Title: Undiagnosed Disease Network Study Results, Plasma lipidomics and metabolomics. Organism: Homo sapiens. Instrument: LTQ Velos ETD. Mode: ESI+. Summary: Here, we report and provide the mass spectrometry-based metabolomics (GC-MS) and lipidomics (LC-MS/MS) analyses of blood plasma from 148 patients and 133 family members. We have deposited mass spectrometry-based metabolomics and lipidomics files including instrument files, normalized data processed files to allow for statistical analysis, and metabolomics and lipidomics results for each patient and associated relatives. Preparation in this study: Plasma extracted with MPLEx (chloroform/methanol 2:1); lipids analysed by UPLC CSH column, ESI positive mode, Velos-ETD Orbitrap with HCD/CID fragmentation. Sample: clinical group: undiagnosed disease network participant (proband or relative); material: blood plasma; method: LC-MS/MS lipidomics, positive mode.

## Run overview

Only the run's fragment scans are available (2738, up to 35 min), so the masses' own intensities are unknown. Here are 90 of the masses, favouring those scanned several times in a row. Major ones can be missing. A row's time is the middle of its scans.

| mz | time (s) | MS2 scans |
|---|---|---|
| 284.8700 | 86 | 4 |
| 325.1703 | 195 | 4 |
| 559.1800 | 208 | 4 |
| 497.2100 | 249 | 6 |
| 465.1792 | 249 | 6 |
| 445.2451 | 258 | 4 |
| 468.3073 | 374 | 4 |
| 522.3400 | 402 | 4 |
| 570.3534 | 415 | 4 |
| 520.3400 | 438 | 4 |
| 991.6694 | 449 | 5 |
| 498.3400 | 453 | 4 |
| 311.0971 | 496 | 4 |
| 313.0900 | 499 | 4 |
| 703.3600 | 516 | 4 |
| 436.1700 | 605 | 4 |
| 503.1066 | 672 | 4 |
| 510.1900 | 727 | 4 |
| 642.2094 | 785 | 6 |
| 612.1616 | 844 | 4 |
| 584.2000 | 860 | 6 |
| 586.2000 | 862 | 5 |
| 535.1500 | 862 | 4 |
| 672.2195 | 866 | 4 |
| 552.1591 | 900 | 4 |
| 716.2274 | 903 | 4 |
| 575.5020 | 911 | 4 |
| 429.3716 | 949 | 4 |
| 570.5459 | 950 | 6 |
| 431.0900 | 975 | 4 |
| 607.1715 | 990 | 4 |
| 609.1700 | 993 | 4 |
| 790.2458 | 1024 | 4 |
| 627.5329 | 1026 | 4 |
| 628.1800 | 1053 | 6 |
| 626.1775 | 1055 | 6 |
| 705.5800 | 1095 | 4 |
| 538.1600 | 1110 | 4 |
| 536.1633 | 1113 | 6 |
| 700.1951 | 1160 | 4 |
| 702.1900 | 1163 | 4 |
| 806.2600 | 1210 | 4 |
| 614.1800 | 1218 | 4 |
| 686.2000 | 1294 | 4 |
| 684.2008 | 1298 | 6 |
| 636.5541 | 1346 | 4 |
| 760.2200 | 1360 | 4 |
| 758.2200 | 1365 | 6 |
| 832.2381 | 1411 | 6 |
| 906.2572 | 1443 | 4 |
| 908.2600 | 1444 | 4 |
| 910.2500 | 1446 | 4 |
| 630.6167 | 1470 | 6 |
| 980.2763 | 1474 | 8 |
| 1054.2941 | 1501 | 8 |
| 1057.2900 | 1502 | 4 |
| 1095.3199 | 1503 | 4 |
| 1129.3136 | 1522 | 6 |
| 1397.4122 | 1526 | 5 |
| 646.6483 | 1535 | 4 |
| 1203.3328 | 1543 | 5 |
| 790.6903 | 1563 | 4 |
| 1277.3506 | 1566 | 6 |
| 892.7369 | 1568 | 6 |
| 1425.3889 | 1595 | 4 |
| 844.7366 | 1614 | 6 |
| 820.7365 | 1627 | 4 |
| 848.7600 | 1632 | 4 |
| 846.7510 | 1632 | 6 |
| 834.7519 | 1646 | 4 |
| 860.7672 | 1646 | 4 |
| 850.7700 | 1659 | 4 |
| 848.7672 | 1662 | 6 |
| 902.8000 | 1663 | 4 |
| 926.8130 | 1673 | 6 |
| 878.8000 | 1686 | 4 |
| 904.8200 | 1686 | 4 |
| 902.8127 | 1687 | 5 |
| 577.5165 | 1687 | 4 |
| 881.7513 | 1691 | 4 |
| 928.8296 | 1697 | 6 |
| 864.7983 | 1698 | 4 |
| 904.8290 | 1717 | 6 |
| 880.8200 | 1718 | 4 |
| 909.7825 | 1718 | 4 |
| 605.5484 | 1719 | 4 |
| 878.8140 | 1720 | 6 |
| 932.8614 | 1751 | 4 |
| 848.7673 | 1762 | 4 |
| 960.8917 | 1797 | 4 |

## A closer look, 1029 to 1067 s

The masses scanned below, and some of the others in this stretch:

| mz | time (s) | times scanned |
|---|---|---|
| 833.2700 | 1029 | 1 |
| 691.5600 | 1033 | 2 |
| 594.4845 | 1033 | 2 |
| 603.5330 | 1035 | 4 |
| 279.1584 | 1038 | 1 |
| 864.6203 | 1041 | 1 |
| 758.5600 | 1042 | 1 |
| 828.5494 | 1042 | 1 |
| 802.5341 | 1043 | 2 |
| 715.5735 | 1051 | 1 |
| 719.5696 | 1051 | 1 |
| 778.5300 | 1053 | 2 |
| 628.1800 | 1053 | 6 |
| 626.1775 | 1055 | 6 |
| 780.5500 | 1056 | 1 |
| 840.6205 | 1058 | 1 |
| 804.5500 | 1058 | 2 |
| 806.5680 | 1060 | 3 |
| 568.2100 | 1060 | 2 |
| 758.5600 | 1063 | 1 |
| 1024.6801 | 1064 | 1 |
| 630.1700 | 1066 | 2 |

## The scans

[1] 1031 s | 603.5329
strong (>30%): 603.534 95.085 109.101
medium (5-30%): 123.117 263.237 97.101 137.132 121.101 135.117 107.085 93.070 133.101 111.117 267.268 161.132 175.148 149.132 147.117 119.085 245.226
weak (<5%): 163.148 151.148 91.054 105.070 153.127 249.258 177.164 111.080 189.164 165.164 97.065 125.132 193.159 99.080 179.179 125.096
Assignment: Ion C39H71O4+, likely [M+H-H2O]+ of C39H72O5; structure open. (p = 0.92). Class: Glycerolipids.
Peaks:
91.054 = C7H7+
93.070 = C7H9+
95.085 = C7H11+
97.101 = C7H13+
105.070 = C8H9+
107.085 = C8H11+
109.101 = C8H13+
111.117 = C8H15+
119.085 = C9H11+
121.101 = C9H13+
123.117 = C9H15+
133.101 = C10H13+
135.117 = C10H15+
137.132 = C10H17+
147.117 = C11H15+
149.132 = C11H17+
151.148 = C11H19+
153.127 = C10H17O+
161.132 = C12H17+
163.148 = C12H19+
175.148 = C13H19+
245.226 = C18H29+
249.258 = C18H33+
263.237 = C18H31O+
267.268 = C18H35O+
603.534 = precursor

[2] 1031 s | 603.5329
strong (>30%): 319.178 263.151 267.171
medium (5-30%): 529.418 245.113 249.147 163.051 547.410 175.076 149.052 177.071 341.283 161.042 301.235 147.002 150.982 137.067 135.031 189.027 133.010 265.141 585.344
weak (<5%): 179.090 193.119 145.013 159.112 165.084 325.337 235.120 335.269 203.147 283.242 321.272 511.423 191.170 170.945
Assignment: Composition C39H71O4+; not identified further. This scan alone may not settle the call. Some main peaks are unassigned, so the spectrum may be mixed.

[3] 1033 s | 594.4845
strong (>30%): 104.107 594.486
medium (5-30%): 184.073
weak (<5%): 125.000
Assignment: Composition C32H69NO6P+; not identified further. (p = 1.00). Class: Glycerophospholipids.
Peaks:
104.107 = C5H14NO+
184.073 = C5H15NO4P+
594.486 = precursor

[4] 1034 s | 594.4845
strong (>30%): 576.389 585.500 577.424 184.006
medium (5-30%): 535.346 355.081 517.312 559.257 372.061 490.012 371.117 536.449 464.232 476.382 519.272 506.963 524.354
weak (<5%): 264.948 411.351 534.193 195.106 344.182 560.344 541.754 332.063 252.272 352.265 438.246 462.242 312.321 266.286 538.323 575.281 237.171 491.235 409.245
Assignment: Composition C32H69NO6P+; not identified further. This scan alone may not settle the call. Some main peaks are unassigned, so the spectrum may be mixed.

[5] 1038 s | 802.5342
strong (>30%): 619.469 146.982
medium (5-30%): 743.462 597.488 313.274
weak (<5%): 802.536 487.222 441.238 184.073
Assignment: Ion C44H78NNaO8P+, likely [M+Na]+ of C44H78NO8P; structure open. (p = 0.99). Class: Glycerophospholipids.
Peaks:
146.982 = C2H5NaO4P+
313.274 = C19H37O3+
487.222 = C25H37NaO6P+
597.488 = C39H65O4+
743.462 = C41H69NaO8P+ (loss of C3H9N)
802.536 = precursor

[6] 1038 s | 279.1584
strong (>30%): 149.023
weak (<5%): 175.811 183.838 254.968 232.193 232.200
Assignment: Ion C16H23O4+, likely [M+H]+ of C16H22O4; structure open. (p = 0.93). Class: Benzene and substituted derivatives.
Chance of each structure for C16H22O4 [M+H]+:
0.29 Dibutyl phthalate, CCCCOC(=O)c1ccccc1C(=O)OCCCC
0.07 Diisobutyl phthalate, CC(C)COC(=O)c1ccccc1C(=O)OCC(C)C
0.06 Octyl hydrogen phthalate, CCCCCCCCOC(=O)c1ccccc1C(=O)O
0.58 not listed
Peaks:
149.023 = C8H5O3+

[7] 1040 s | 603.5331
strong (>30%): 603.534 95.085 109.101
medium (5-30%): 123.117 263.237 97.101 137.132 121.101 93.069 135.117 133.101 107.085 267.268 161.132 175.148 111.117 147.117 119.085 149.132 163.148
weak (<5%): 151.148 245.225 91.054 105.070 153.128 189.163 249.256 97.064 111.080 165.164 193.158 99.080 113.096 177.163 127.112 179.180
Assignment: Ion C39H71O4+, likely [M+H-H2O]+ of C39H72O5; structure open. (p = 0.92). Class: Glycerolipids.
Peaks:
91.054 = C7H7+
93.069 = C7H9+
95.085 = C7H11+
97.101 = C7H13+
105.070 = C8H9+
107.085 = C8H11+
109.101 = C8H13+
111.117 = C8H15+
119.085 = C9H11+
121.101 = C9H13+
123.117 = C9H15+
133.101 = C10H13+
135.117 = C10H15+
137.132 = C10H17+
147.117 = C11H15+
149.132 = C11H17+
151.148 = C11H19+
153.128 = C10H17O+
161.132 = C12H17+
163.148 = C12H19+
175.148 = C13H19+
189.163 = C14H21+
249.256 = C18H33+
263.237 = C18H31O+
267.268 = C18H35O+
603.534 = precursor

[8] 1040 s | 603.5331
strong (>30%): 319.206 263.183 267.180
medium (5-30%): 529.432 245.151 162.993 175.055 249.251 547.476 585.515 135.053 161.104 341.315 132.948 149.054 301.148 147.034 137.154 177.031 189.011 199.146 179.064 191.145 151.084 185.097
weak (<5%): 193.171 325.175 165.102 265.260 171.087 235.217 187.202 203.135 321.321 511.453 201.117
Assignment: Tentative composition C39H71O4+. This scan alone may not settle the call.

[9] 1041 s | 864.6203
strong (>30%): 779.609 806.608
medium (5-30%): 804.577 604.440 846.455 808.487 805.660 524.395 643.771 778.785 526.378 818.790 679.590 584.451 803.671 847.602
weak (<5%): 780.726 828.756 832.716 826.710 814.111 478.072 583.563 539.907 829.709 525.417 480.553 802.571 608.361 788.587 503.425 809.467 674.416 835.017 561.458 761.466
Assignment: Tentative composition C46H90NO11S+. This scan alone may not settle the call.

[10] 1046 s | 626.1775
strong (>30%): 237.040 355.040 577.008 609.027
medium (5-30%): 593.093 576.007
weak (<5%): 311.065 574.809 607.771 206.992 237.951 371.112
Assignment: Likely siloxane background ion. This scan alone may not settle the call. (p = 0.93)

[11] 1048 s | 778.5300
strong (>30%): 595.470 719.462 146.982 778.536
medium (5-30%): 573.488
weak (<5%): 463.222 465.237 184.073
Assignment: Tentative composition C42H78NNaO8P+. (p = 0.51). Class: Glycerophospholipids.
Peaks:
146.982 = C2H5NaO4P+
573.488 = C37H65O4+
719.462 = C39H69NaO8P+ (loss of C3H9N)
778.536 = precursor

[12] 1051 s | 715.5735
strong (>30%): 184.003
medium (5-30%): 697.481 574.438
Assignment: Tentative composition C40H80N2O6P+. This scan alone may not settle the call.

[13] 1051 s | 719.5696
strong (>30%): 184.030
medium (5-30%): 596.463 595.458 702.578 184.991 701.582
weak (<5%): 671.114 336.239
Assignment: Tentative composition C39H80N2O7P+. This scan alone may not settle the call.

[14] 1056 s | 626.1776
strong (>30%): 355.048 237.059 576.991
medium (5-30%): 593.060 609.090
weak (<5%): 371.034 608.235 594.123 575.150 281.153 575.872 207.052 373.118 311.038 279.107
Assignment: Likely siloxane background ion. This scan alone may not settle the call. (p = 0.93)

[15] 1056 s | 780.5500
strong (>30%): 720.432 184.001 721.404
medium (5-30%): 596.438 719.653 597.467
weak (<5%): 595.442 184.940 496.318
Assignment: Composition C44H79NO8P+; not identified further. This scan alone may not settle the call. Some main peaks are unassigned, so the spectrum may be mixed.

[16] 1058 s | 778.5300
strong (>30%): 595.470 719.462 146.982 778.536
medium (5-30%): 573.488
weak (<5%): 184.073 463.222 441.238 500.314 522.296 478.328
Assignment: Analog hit: PC 34:1 | [M+Na]+ | delta -4.0313 | -H4. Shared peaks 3, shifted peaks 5. That gives C42H78NO8P ([M+Na]+). Likely change: four fewer hydrogens (two more double bonds or rings).
Peaks:
146.982 = C2H5NaO4P+
522.296 = C26H46NNaO6P+
778.536 = precursor

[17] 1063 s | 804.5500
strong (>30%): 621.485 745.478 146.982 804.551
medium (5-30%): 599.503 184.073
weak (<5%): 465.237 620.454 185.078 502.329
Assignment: Ion C44H80NNaO8P+, likely [M+Na]+ of C44H80NO8P; structure open. (p = 0.94). Class: Glycerophospholipids.
Peaks:
146.982 = C2H5NaO4P+
599.503 = C39H67O4+
745.478 = C41H71NaO8P+ (loss of C3H9N)
804.551 = precursor

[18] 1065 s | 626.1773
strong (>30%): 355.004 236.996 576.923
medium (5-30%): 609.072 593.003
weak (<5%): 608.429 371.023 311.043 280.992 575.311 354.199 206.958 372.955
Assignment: Likely siloxane background ion. This scan alone may not settle the call. (p = 0.93)

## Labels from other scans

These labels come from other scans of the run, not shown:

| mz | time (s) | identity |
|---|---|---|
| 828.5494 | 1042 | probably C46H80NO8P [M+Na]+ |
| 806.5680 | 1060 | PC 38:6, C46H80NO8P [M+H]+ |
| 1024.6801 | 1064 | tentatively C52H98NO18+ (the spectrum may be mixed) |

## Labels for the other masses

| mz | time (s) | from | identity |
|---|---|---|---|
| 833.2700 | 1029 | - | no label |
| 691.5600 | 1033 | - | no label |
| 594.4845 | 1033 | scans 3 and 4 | C32H69NO6P+ |
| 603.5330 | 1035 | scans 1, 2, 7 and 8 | probably C39H72O5 [M+H-H2O]+ |
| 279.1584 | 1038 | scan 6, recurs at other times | probably C16H22O4 [M+H]+ (perhaps background, or a peak's tail) |
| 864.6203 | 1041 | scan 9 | tentatively C46H90NO11S+ |
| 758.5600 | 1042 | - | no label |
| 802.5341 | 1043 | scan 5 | probably C44H78NO8P [M+Na]+ |
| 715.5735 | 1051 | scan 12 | tentatively C40H80N2O6P+ |
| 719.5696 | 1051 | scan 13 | tentatively C39H80N2O7P+ |
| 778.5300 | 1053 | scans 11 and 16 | probably C42H78NO8P [M+Na]+ |
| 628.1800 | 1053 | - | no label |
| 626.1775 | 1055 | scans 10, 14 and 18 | probably a siloxane background ion |
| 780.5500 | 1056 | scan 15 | probably C44H79NO8P+ (the spectrum may be mixed) |
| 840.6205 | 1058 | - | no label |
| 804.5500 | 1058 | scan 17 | probably C44H80NO8P [M+Na]+ |
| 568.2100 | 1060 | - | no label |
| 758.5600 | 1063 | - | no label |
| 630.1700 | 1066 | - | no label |